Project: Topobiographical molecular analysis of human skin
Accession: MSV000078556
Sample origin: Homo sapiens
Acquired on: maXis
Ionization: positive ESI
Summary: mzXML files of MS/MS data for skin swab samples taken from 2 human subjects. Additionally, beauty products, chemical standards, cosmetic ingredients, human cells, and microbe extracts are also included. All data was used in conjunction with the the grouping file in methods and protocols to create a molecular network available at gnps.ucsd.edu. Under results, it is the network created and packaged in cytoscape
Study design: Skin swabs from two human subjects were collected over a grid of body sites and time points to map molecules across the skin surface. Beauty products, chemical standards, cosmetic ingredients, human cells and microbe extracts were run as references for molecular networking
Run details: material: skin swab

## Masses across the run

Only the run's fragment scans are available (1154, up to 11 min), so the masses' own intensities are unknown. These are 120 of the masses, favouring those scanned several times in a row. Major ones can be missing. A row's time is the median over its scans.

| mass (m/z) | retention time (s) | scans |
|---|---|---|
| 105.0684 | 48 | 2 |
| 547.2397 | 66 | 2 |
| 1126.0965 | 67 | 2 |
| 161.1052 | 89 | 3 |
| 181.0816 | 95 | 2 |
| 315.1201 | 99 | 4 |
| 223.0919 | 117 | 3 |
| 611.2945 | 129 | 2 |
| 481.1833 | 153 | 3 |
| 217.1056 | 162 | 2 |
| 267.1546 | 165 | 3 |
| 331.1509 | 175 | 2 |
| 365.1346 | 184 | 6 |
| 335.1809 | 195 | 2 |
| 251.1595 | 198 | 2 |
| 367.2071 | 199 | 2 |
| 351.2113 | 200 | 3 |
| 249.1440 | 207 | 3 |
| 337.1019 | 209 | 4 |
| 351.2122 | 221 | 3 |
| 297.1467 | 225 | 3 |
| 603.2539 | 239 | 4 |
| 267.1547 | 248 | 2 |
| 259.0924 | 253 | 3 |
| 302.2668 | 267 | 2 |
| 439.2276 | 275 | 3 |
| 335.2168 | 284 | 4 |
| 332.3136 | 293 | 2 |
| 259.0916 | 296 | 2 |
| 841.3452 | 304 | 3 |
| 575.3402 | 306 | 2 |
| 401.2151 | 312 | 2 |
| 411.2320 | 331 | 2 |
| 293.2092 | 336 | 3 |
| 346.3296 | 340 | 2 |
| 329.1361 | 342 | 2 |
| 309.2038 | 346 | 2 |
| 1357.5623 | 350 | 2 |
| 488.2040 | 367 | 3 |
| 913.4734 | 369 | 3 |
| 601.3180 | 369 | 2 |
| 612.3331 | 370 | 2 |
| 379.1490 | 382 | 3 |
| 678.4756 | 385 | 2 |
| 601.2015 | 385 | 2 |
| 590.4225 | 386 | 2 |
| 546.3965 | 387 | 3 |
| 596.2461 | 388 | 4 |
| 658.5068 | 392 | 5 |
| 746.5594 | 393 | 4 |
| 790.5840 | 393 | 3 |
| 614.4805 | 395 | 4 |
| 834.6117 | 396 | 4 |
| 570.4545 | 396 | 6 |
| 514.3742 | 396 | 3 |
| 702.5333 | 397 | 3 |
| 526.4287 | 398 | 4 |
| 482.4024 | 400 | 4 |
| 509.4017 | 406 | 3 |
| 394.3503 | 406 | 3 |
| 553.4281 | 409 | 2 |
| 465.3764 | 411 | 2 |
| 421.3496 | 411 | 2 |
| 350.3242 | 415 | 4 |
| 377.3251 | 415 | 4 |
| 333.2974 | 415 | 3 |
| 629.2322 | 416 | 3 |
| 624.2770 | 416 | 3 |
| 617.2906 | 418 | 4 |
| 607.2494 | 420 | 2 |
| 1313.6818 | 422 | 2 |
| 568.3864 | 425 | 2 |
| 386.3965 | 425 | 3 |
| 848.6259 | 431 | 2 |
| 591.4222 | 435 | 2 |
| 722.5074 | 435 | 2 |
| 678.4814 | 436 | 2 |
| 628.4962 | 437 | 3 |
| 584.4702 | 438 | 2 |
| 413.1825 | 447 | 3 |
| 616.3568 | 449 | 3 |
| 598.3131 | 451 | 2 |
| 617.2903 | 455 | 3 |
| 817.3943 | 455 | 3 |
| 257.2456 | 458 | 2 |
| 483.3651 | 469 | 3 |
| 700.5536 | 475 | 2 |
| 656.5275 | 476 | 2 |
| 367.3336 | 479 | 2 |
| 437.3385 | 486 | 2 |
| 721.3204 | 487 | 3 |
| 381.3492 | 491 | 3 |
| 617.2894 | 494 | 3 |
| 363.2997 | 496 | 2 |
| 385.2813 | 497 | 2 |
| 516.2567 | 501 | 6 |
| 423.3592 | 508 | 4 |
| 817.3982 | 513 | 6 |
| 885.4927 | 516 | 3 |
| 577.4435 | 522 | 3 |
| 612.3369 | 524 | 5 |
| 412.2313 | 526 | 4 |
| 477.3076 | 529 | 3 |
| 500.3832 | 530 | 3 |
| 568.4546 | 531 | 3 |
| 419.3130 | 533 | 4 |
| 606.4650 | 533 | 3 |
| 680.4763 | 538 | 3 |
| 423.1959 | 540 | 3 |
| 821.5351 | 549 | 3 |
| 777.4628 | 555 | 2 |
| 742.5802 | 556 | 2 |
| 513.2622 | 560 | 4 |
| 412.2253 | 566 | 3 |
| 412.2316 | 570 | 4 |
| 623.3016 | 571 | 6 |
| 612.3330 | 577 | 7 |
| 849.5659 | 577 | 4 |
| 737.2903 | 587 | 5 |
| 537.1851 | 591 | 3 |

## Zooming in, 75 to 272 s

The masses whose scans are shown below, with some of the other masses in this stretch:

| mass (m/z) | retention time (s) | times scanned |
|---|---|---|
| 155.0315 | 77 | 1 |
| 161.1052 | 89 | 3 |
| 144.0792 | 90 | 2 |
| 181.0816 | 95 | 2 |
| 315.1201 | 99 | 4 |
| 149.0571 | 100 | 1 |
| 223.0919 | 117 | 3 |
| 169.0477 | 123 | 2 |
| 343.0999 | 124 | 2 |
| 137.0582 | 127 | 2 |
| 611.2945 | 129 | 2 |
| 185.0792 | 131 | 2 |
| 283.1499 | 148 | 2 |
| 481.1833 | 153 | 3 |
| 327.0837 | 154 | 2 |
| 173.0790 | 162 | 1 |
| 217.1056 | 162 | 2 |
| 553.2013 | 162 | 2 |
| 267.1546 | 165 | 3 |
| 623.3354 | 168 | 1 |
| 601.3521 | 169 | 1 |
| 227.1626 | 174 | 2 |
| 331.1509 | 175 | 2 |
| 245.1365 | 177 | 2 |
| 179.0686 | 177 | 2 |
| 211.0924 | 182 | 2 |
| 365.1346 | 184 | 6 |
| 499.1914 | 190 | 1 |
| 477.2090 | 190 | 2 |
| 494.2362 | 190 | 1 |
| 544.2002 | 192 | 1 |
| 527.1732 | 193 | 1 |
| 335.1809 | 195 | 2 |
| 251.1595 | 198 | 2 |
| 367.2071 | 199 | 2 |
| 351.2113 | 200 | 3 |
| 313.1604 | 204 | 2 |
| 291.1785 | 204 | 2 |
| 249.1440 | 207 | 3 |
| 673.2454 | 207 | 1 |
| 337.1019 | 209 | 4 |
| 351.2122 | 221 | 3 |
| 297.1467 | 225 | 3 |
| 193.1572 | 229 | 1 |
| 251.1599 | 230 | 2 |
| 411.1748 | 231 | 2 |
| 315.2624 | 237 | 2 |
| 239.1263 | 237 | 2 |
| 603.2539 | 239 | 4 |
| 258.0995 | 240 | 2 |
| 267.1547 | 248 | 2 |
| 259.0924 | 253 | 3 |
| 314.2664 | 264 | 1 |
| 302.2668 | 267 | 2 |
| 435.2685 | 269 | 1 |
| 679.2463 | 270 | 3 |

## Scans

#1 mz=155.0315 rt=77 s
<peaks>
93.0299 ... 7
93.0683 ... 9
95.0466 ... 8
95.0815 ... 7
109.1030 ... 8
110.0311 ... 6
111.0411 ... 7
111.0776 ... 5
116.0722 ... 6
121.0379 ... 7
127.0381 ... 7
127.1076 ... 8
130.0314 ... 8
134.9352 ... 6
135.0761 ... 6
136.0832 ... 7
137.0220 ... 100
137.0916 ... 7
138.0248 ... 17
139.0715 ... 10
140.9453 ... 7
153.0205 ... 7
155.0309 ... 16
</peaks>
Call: Best ion formula, uncertain: C5H8NaO4+.
Peak assignments:
  155.0309 precursor
  137.0220 C5H6NaO3+ loss of H2O
  111.0411 C4H8NaO2+ loss of CO2
  93.0299 C4H6NaO+ loss of CH2O3

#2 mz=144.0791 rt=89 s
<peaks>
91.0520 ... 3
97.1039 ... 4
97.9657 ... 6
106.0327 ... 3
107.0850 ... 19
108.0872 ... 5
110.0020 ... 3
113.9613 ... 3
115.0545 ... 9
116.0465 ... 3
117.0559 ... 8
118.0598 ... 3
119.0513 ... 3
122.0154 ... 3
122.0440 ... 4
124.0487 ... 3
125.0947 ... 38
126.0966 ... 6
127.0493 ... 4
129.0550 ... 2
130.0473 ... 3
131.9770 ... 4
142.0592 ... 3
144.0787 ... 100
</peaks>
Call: Best ion formula, uncertain: C10H10N+. A better scan would help confirm this.

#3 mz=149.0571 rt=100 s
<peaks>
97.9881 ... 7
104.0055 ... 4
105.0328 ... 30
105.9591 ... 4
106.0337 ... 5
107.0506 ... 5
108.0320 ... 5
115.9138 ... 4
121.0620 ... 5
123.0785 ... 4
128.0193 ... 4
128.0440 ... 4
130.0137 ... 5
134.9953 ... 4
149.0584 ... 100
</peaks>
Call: Best ion formula, uncertain: C7H10NaO2+.

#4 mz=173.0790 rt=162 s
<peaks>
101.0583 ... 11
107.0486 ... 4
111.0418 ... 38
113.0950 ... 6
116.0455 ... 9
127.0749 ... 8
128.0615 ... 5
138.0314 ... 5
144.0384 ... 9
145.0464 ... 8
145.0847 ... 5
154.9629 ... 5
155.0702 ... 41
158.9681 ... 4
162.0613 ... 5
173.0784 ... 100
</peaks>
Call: Ion formula C8H13O4+; adduct and structure open. May be an in-source fragment.
Peak assignments:
  173.0784 precursor
  155.0702 C8H11O3+ loss of H2O
  145.0847 C7H13O3+ loss of CO
  127.0749 C7H11O2+ loss of CH2O2
  111.0418 C6H7O2+ loss of C2H6O2
  107.0486 C7H7O+
  101.0583 C5H9O2+ loss of C3H4O2

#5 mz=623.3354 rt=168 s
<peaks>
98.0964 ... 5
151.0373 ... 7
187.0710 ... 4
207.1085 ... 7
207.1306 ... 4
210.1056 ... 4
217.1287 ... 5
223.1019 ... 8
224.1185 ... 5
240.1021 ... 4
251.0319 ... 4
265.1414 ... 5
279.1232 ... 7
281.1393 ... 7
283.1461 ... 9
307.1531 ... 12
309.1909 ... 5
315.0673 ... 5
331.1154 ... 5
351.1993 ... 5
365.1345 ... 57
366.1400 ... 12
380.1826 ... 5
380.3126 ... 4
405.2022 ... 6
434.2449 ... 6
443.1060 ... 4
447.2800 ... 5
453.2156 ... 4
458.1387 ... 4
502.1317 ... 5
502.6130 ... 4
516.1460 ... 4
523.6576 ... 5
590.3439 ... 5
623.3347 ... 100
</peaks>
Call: Tentatively deferrioxamine E, O=C1CCC(O)=NCCCCCN(O)C(=O)CCC(O)=NCCCCCN(O)C(=O)CCC(O)=NCCCCCN1O (C27H48N6O9, [M+Na]+). This ion alone may not settle the call.
Peak assignments:
  623.3347 precursor
  240.1021 C15H14NO2+
  224.1185 C14H14N3+
  98.0964 C6H12N+

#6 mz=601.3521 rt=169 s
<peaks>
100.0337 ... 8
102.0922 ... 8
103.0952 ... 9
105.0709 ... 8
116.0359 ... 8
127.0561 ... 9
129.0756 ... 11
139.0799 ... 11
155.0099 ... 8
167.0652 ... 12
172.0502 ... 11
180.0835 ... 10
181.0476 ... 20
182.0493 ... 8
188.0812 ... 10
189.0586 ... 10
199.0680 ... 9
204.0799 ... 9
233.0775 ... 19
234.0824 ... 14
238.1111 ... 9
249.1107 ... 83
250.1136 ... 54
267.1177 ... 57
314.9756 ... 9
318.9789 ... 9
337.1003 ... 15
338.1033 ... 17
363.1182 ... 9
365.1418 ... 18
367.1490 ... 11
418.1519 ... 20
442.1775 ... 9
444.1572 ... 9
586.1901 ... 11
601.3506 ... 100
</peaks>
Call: Elutes with scan 5, and the two masses fit one molecule, C27H48N6O9, as [M+Na]+ there and [M+H]+ here. Tentatively deferrioxamine E, O=C1CCC(O)=NCCCCCN(O)C(=O)CCC(O)=NCCCCCN(O)C(=O)CCC(O)=NCCCCCN1O (C27H48N6O9, [M+H]+). A better scan would help confirm this.
Candidates for C27H48N6O9 [M+H]+, with the chance of each:
  deferrioxamine E, O=C1CCC(O)=NCCCCCN(O)C(=O)CCC(O)=NCCCCCN(O)C(=O)CCC(O)=NCCCCCN1O 0.51
  something else 0.49
Peak assignments:
  601.3506 precursor
  442.1775 C19H28N3O9+
  418.1519 C15H24N5O9+
  367.1490 C17H23N2O7+
  365.1418 C11H21N6O8+
  337.1003 C10H17N4O9+
  250.1136 C7H16N5O5+
  238.1111 C6H16N5O5+
  234.0824 C6H12N5O5+
  204.0799 C15H10N+
  189.0586 C5H9N4O4+
  188.0812 C10H10N3O+
  172.0502 C9H6N3O+
  129.0756 C4H9N4O+
  105.0709 C8H9+
  102.0922 C5H12NO+

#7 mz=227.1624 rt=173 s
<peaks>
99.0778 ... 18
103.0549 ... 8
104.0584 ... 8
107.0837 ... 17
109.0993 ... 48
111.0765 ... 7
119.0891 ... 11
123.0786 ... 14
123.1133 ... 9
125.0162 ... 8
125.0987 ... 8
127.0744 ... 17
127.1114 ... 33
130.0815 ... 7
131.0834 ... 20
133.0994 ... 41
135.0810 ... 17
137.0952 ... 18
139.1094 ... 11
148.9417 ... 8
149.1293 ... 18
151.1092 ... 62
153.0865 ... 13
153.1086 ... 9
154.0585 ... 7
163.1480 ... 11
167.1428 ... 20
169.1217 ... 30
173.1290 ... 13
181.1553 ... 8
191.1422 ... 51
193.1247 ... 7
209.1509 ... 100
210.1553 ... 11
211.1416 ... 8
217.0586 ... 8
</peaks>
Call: Likely formula C13H22O3 ([M+H]+, ion C13H23O3+).
Peak assignments:
  209.1509 C13H21O2+ loss of H2O
  191.1422 C13H19O+ loss of 2 H2O
  169.1217 C10H17O2+ loss of C3H6O
  167.1428 C11H19O+ loss of C2H4O2
  163.1480 C12H19+ loss of CH2O2 + H2O
  151.1092 C10H15O+ loss of C3H8O2
  139.1094 C9H15O+ loss of C4H8O2
  137.0952 C9H13O+ loss of C4H10O2
  133.0994 C10H13+
  131.0834 C10H11+
  127.1114 C8H15O+
  127.0744 C7H11O2+
  123.0786 C8H11O+
  109.0993 C8H13+
  107.0837 C8H11+
  103.0549 C8H7+

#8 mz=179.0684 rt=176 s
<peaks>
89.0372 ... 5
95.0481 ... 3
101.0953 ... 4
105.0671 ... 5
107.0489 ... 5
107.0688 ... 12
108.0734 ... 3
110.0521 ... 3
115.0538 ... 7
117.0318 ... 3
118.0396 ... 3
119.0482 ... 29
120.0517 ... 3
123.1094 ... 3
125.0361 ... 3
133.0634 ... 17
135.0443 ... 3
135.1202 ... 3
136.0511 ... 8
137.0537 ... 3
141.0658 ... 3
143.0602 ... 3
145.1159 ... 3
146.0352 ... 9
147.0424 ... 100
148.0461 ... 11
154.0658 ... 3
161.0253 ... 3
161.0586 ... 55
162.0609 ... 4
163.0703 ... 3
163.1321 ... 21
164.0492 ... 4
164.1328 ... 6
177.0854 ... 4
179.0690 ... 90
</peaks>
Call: Likely formula C10H10O3 ([M+H]+, ion C10H11O3+).
Candidates for C10H10O3 [M+H]+, with the chance of each:
  Coniferyl aldehyde, COc1cc(C=CC=O)ccc1O 0.14
  3-(3-hydroxy-4-methoxyphenyl)prop-2-enal, COc1ccc(C=CC=O)cc1O 0.12
  3-(2-hydroxy-3-methoxyphenyl)prop-2-enal, COc1cccc(C=CC=O)c1O 0.06
  something else 0.68
Peak assignments:
  179.0690 precursor
  161.0586 C10H9O2+ loss of H2O
  147.0424 C9H7O2+ loss of CH4O
  133.0634 C9H9O+ loss of CH2O2
  119.0482 C8H7O+ loss of C2H4O2
  115.0538 C9H7+ loss of CH2O2 + H2O
  107.0489 C7H7O+ loss of C3H4O2
  89.0372 C7H5+ loss of C3H6O3

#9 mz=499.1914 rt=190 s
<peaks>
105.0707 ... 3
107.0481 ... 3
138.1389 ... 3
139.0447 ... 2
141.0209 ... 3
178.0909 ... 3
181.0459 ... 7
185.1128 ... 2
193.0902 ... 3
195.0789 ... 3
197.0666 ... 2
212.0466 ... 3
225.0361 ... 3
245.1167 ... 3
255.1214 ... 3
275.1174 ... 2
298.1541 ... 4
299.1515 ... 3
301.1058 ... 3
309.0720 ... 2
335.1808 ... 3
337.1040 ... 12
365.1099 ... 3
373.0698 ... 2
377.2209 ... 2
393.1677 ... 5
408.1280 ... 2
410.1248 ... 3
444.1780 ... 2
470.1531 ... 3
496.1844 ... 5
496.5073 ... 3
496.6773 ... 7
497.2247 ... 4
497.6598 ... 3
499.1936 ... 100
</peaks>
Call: Tentatively O=C(CCc1ccc(O)cc1)CC(CCc1ccc(O)cc1)OC1OC(CO)C(O)C(O)C1O or a related isomer (C25H32O9, [M+Na]+). This ion alone may not settle the call.
Peak assignments:
  499.1936 precursor
  337.1040 C18H18NaO5+
  309.0720 C16H14NaO5+
  245.1167 C15H17O3+
  197.0666 C6H13O7+
  185.1128 C8H18NaO3+
  181.0459 C7H10NaO4+
  107.0481 C7H7O+
  105.0707 C8H9+

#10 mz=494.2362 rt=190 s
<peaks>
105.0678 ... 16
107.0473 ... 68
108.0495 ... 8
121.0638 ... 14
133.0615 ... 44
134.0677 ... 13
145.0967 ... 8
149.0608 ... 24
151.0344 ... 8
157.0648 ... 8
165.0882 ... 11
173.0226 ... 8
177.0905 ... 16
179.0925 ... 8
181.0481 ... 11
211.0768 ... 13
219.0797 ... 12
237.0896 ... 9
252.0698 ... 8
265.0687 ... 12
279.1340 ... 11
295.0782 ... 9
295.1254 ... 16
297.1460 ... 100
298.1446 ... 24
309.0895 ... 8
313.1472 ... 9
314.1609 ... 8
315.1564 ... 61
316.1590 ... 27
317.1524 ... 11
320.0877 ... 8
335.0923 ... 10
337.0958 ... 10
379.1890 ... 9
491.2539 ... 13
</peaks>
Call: Comes out with scan 9, and together they fit one molecule, C25H32O9, as [M+Na]+ there and [M+NH4]+ here. So this ion is probably C25H36NO9+.
Peak assignments:
  379.1890 C24H27O4+
  317.1524 C22H21O2+
  315.1564 C19H23O4+
  314.1609 C15H24NO6+
  313.1472 C12H25O9+
  297.1460 C19H21O3+
  295.0782 C14H15O7+
  265.0687 C13H13O6+
  252.0698 C8H14NO8+
  237.0896 C16H13O2+
  219.0797 C16H11O+
  181.0481 C9H9O4+
  177.0905 C11H13O2+
  165.0882 C10H13O2+
  157.0648 C11H9O+
  149.0608 C9H9O2+
  121.0638 C8H9O+
  107.0473 C7H7O+
  105.0678 C8H9+

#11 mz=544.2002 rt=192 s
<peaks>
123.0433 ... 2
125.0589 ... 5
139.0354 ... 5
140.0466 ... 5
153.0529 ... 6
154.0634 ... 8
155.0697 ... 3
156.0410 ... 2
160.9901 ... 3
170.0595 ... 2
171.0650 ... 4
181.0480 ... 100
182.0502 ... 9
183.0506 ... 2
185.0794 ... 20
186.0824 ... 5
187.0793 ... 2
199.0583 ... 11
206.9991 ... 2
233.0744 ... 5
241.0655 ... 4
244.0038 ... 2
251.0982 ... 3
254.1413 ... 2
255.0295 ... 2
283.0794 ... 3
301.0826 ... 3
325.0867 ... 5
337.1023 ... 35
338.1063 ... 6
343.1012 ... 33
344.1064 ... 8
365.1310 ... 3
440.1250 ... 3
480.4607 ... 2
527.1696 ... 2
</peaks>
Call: Ion formula C24H34NO13+; adduct and structure open. Class: Tannins.
Peak assignments:
  343.1012 C15H19O9+
  325.0867 C15H17O8+
  199.0583 C9H11O5+
  185.0794 C9H13O4+
  181.0480 C9H9O4+
  171.0650 C8H11O4+
  154.0634 C11H8N+
  153.0529 C8H9O3+
  125.0589 C7H9O2+

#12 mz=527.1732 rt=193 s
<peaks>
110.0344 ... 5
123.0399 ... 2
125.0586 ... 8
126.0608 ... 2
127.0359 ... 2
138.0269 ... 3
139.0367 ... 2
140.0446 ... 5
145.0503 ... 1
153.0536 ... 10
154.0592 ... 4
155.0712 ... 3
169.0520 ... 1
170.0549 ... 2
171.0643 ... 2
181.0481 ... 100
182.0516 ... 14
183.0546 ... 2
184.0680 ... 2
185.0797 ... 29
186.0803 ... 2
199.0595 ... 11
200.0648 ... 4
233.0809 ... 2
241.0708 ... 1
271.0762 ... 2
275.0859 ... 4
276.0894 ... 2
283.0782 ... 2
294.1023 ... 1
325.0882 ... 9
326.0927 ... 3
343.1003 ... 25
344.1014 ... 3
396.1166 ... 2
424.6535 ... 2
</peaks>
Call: Tentatively COc1cc(C(=O)OCC2OC(Oc3cc(OC)c(OC)c(OC)c3)C(O)C(O)C2O)cc(OC)c1O or a related isomer (C24H30O13, [M+H]+). Class: Tannins.
Candidates for C24H30O13 [M+H]+, with the chance of each:
  COc1cc(C(=O)OCC2OC(Oc3cc(OC)c(OC)c(OC)c3)C(O)C(O)C2O)cc(OC)c1O 0.12
  COc1cc(OC)c(OC2OC(COC(=O)c3cc(OC)c(O)c(OC)c3)C(O)C(O)C2O)c(OC)c1 (in silico) 0.04
  something else 0.84
Peak assignments:
  343.1003 C15H19O9+
  325.0882 C15H17O8+
  199.0595 C9H11O5+
  185.0797 C9H13O4+
  181.0481 C9H9O4+
  153.0536 C8H9O3+
  125.0586 C7H9O2+

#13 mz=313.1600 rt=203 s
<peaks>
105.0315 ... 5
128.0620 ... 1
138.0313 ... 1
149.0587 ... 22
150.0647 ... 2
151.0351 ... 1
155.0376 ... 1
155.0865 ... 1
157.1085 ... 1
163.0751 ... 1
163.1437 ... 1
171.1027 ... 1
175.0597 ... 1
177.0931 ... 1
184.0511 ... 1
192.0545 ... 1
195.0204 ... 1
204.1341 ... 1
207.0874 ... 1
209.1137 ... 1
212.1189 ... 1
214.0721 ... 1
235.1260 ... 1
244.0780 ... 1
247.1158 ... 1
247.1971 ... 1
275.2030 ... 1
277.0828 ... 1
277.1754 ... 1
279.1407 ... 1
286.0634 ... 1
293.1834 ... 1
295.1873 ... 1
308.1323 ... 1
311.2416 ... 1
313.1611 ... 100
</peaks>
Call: Likely formula C14H26O6 ([M+Na]+, ion C14H26NaO6+). Class: Fatty Acyls. This ion alone may not settle the call.
Peak assignments:
  313.1611 precursor
  207.0874 C8H15O6+
  175.0597 C7H11O5+
  155.0865 C12H11+
  149.0587 C9H9O2+

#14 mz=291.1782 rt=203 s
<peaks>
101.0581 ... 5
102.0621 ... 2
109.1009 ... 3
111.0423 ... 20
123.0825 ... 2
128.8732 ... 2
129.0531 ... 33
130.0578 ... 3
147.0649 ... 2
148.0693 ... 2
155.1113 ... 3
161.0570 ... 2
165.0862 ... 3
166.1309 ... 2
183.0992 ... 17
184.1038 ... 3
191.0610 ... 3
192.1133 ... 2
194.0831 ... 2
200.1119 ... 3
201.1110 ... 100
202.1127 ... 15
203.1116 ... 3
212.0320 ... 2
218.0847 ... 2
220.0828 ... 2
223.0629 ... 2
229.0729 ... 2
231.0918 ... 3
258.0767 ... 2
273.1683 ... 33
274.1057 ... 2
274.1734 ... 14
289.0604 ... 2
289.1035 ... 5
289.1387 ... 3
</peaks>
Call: Comes out with scan 13, and the two masses fit one molecule, C14H26O6, as [M+Na]+ there and [M+H]+ here. So this ion is probably C14H27O6+.
Candidates for C14H26O6 [M+H]+, with the chance of each:
  bis(2-hydroxybutyl) hexanedioate, CCC(O)COC(=O)CCCCC(=O)OCC(O)CC 0.09
  bis(3-hydroxybutyl) hexanedioate, CC(O)CCOC(=O)CCCCC(=O)OCCC(C)O 0.08
  bis(3-hydroxy-2-methylpropyl) hexanedioate, CC(CO)COC(=O)CCCCC(=O)OCC(C)CO 0.03
  something else 0.80
Peak assignments:
  273.1683 C14H25O5+ loss of H2O
  201.1110 C10H17O4+ loss of C4H10O2
  129.0531 C6H9O3+
  111.0423 C6H7O2+
  101.0581 C5H9O2+

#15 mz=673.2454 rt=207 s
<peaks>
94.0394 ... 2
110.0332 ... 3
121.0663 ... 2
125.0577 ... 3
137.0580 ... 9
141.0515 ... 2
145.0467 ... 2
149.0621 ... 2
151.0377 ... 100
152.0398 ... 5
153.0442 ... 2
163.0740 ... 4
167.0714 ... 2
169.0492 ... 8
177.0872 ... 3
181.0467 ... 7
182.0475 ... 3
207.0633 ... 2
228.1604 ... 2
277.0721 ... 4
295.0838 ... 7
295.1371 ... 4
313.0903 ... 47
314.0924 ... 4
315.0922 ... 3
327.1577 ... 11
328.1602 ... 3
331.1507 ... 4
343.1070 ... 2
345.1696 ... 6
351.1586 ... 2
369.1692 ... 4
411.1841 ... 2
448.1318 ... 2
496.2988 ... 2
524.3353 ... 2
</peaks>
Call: Likely formula C34H40O14 ([M+H]+, ion C34H41O14+).
Candidates for C34H40O14 [M+H]+, with the chance of each:
  COc1cc(OC2OC(COC(=O)c3ccc(O)c(OC)c3)C(O)C(O)C2O)cc(C2Oc3c(OC)cc(CCCO)cc3C2CO)c1 0.05
  Saccharumoside A, COc1cc(C(=O)OCC2OC(Oc3ccc(C4Oc5c(OC)cc(CCCO)cc5C4CO)cc3OC)C(O)C(O)C2O)ccc1O 0.05
  something else 0.90
Peak assignments:
  331.1507 C19H23O5+
  327.1577 C20H23O4+
  313.0903 C14H17O8+
  181.0467 C9H9O4+
  169.0492 C8H9O4+
  163.0740 C10H11O2+
  151.0377 C8H7O3+
  137.0580 C8H9O2+

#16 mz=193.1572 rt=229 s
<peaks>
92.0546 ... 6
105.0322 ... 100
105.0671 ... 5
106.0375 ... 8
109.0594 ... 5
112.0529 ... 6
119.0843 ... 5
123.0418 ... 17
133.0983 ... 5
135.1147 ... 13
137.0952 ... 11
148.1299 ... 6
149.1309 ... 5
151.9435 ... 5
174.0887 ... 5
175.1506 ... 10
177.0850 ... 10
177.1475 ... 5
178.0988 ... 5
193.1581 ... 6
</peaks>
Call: Best ion formula, uncertain: C13H21O+. A better scan would help confirm this.

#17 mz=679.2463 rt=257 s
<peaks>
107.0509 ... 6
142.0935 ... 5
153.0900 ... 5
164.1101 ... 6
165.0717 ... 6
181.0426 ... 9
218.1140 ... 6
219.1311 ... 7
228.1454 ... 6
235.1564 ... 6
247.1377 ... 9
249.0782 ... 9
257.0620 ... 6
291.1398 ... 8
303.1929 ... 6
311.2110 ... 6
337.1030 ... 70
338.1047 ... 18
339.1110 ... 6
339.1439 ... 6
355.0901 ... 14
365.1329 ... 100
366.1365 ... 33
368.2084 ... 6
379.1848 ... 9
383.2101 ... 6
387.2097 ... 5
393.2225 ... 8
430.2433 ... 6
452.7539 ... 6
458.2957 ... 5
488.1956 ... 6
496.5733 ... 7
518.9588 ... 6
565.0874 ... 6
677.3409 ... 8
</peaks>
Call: Best ion formula, uncertain: C35H35N8O5S+.
Candidates for C35H34N8O5S [M+H]+, with the chance of each:
  [C-]#[N+]C(=Cc1cc2c(s1)-c1ccc(N(C)CCOC(=O)NCc3ccc(COc4nc(N)nc5nc[nH]c45)cc3)cc1C2(C)C)C(=O)OC 0.29
  COC(=O)C(C#N)=Cc1cc2c(s1)-c1ccc(N(C)CCOC(=O)NCc3ccc(COc4nc(N)nc5nc[nH]c45)cc3)cc1C2(C)C 0.07
  something else 0.64
Peak assignments:
  228.1454 C9H18N5O2+
  181.0426 C8H9N2OS+
  164.1101 C7H18NOS+
  107.0509 C4H11OS+

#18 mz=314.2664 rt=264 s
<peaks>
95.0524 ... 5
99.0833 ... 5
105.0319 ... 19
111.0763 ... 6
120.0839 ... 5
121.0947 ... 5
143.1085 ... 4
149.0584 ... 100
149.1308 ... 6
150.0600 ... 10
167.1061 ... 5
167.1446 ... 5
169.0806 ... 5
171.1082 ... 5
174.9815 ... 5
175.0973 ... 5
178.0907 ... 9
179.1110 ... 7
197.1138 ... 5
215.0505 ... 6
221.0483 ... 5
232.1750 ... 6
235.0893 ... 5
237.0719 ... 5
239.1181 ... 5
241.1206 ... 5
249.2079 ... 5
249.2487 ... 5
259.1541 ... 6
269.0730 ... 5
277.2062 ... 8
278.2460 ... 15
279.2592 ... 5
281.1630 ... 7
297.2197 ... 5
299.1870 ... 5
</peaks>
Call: Best ion formula, uncertain: C18H36NO3+. A better scan would help confirm this.

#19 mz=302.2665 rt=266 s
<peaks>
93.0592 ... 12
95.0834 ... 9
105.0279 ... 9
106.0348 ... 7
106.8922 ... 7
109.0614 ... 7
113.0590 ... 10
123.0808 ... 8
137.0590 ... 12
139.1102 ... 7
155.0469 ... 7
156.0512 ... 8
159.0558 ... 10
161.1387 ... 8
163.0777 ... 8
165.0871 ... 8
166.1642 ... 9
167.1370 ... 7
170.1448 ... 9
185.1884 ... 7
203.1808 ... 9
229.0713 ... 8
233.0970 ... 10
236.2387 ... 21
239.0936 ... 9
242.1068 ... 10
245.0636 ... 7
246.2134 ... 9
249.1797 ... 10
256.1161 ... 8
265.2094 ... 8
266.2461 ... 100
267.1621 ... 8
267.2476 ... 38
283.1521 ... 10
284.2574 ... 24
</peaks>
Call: Best ion formula, uncertain: C17H36NO3+. A better scan would help confirm this.
Peak assignments:
  284.2574 C17H34NO2+ loss of H2O
  266.2461 C17H32NO+ loss of 2 H2O
  236.2387 C16H30N+
  185.1884 C12H25O+
  139.1102 C9H15O+
  123.0808 C8H11O+
  113.0590 C6H9O2+
  95.0834 C7H11+

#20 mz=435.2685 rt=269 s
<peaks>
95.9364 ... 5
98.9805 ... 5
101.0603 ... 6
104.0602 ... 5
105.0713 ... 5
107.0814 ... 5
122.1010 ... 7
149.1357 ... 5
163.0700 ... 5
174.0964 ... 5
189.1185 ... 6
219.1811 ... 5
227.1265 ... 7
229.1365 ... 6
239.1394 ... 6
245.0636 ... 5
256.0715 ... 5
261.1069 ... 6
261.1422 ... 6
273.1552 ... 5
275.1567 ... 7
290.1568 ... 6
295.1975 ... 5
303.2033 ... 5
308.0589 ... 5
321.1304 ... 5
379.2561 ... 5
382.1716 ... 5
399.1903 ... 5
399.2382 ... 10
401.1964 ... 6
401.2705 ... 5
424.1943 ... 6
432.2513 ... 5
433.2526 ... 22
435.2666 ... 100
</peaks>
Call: Best ion formula, uncertain: C23H40NaO6+. This ion alone may not settle the call.

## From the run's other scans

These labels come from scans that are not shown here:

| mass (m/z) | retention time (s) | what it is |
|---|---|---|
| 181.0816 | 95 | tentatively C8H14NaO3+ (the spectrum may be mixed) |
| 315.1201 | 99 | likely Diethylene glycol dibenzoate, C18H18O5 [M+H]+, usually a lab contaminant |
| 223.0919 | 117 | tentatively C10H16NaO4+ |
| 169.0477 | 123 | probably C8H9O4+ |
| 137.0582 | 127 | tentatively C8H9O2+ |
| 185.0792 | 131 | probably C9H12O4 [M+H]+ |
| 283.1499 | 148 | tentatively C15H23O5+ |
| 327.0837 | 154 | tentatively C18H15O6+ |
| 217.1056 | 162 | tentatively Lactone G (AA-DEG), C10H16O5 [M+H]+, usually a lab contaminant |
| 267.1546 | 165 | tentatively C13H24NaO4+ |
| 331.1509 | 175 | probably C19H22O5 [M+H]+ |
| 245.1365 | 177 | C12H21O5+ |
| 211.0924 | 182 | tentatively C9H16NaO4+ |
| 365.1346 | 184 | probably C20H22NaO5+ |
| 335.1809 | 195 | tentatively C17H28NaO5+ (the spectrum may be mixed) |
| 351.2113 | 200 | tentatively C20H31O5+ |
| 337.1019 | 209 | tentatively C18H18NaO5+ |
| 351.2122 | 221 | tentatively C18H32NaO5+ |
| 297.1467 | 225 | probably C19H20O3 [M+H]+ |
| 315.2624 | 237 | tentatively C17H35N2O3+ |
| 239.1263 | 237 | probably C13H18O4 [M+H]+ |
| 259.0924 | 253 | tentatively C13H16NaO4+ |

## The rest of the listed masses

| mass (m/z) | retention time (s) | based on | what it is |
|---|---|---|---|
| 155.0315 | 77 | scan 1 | tentatively C5H8NaO4+ |
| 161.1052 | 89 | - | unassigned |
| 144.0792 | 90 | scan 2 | tentatively C10H10N+ |
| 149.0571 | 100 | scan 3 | tentatively C7H10NaO2+ |
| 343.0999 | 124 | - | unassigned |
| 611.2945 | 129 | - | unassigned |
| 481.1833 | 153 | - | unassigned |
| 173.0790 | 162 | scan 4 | C8H13O4+ |
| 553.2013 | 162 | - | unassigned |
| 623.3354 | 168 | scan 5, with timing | probably [M+Na]+ of the molecule that gives 601.3521 (tentatively deferrioxamine E) |
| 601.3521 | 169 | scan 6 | tentatively deferrioxamine E, C27H48N6O9 [M+H]+ |
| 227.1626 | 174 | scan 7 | probably C13H22O3 [M+H]+ |
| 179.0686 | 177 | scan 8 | probably C10H10O3 [M+H]+ |
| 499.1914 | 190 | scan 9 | tentatively O=C(CCc1ccc(O)cc1)CC(CCc1ccc(O)cc1)OC1OC(CO)C(O)C(O)C1O or an isomer, C25H32O9 [M+Na]+ |
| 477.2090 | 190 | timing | probably [M+H]+ of the molecule that gives 499.1914 (C25H32O9) |
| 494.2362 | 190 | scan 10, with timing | probably [M+NH4]+ of the molecule that gives 499.1914 (C25H32O9) |
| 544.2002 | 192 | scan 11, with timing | probably [M+NH4]+ of the molecule that gives 527.1732 (C24H30O13) |
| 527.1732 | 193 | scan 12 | tentatively COc1cc(C(=O)OCC2OC(Oc3cc(OC)c(OC)c(OC)c3)C(O)C(O)C2O)cc(OC)c1O or an isomer, C24H30O13 [M+H]+ |
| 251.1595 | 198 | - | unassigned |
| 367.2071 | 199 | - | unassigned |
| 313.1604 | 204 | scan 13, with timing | probably [M+Na]+ of the molecule that gives 291.1785 (C14H26O6) |
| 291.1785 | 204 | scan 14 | probably C14H26O6 [M+H]+ |
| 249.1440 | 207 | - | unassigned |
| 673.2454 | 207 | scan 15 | probably C34H40O14 [M+H]+ |
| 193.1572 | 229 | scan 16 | tentatively C13H21O+ |
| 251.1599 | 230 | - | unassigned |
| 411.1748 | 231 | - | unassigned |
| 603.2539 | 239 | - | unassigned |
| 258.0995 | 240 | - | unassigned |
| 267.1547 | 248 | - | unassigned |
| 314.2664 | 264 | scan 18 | tentatively C18H36NO3+ |
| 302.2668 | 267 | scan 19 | tentatively C17H36NO3+ |
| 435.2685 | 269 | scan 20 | tentatively C23H40NaO6+ |
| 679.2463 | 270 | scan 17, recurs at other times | tentatively C35H35N8O5S+ (perhaps background, or a peak's tail) |

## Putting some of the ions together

- At 169 s, 2 masses probably come from one molecule, tentatively deferrioxamine E (C27H48N6O9): 601.3521 [M+H]+ and 623.3354 [M+Na]+.
- At 190 s, 3 masses probably come from one molecule, tentatively O=C(CCc1ccc(O)cc1)CC(CCc1ccc(O)cc1)OC1OC(CO)C(O)C(O)C1O or an isomer (C25H32O9): 499.1914 [M+Na]+, 477.2090 [M+H]+ and 494.2362 [M+NH4]+.
- At 193 s, 2 masses probably come from one molecule, tentatively COc1cc(C(=O)OCC2OC(Oc3cc(OC)c(OC)c(OC)c3)C(O)C(O)C2O)cc(OC)c1O or an isomer (C24H30O13): 527.1732 [M+H]+ and 544.2002 [M+NH4]+.
- At 204 s, 2 masses probably come from one molecule, C14H26O6: 291.1785 [M+H]+ and 313.1604 [M+Na]+.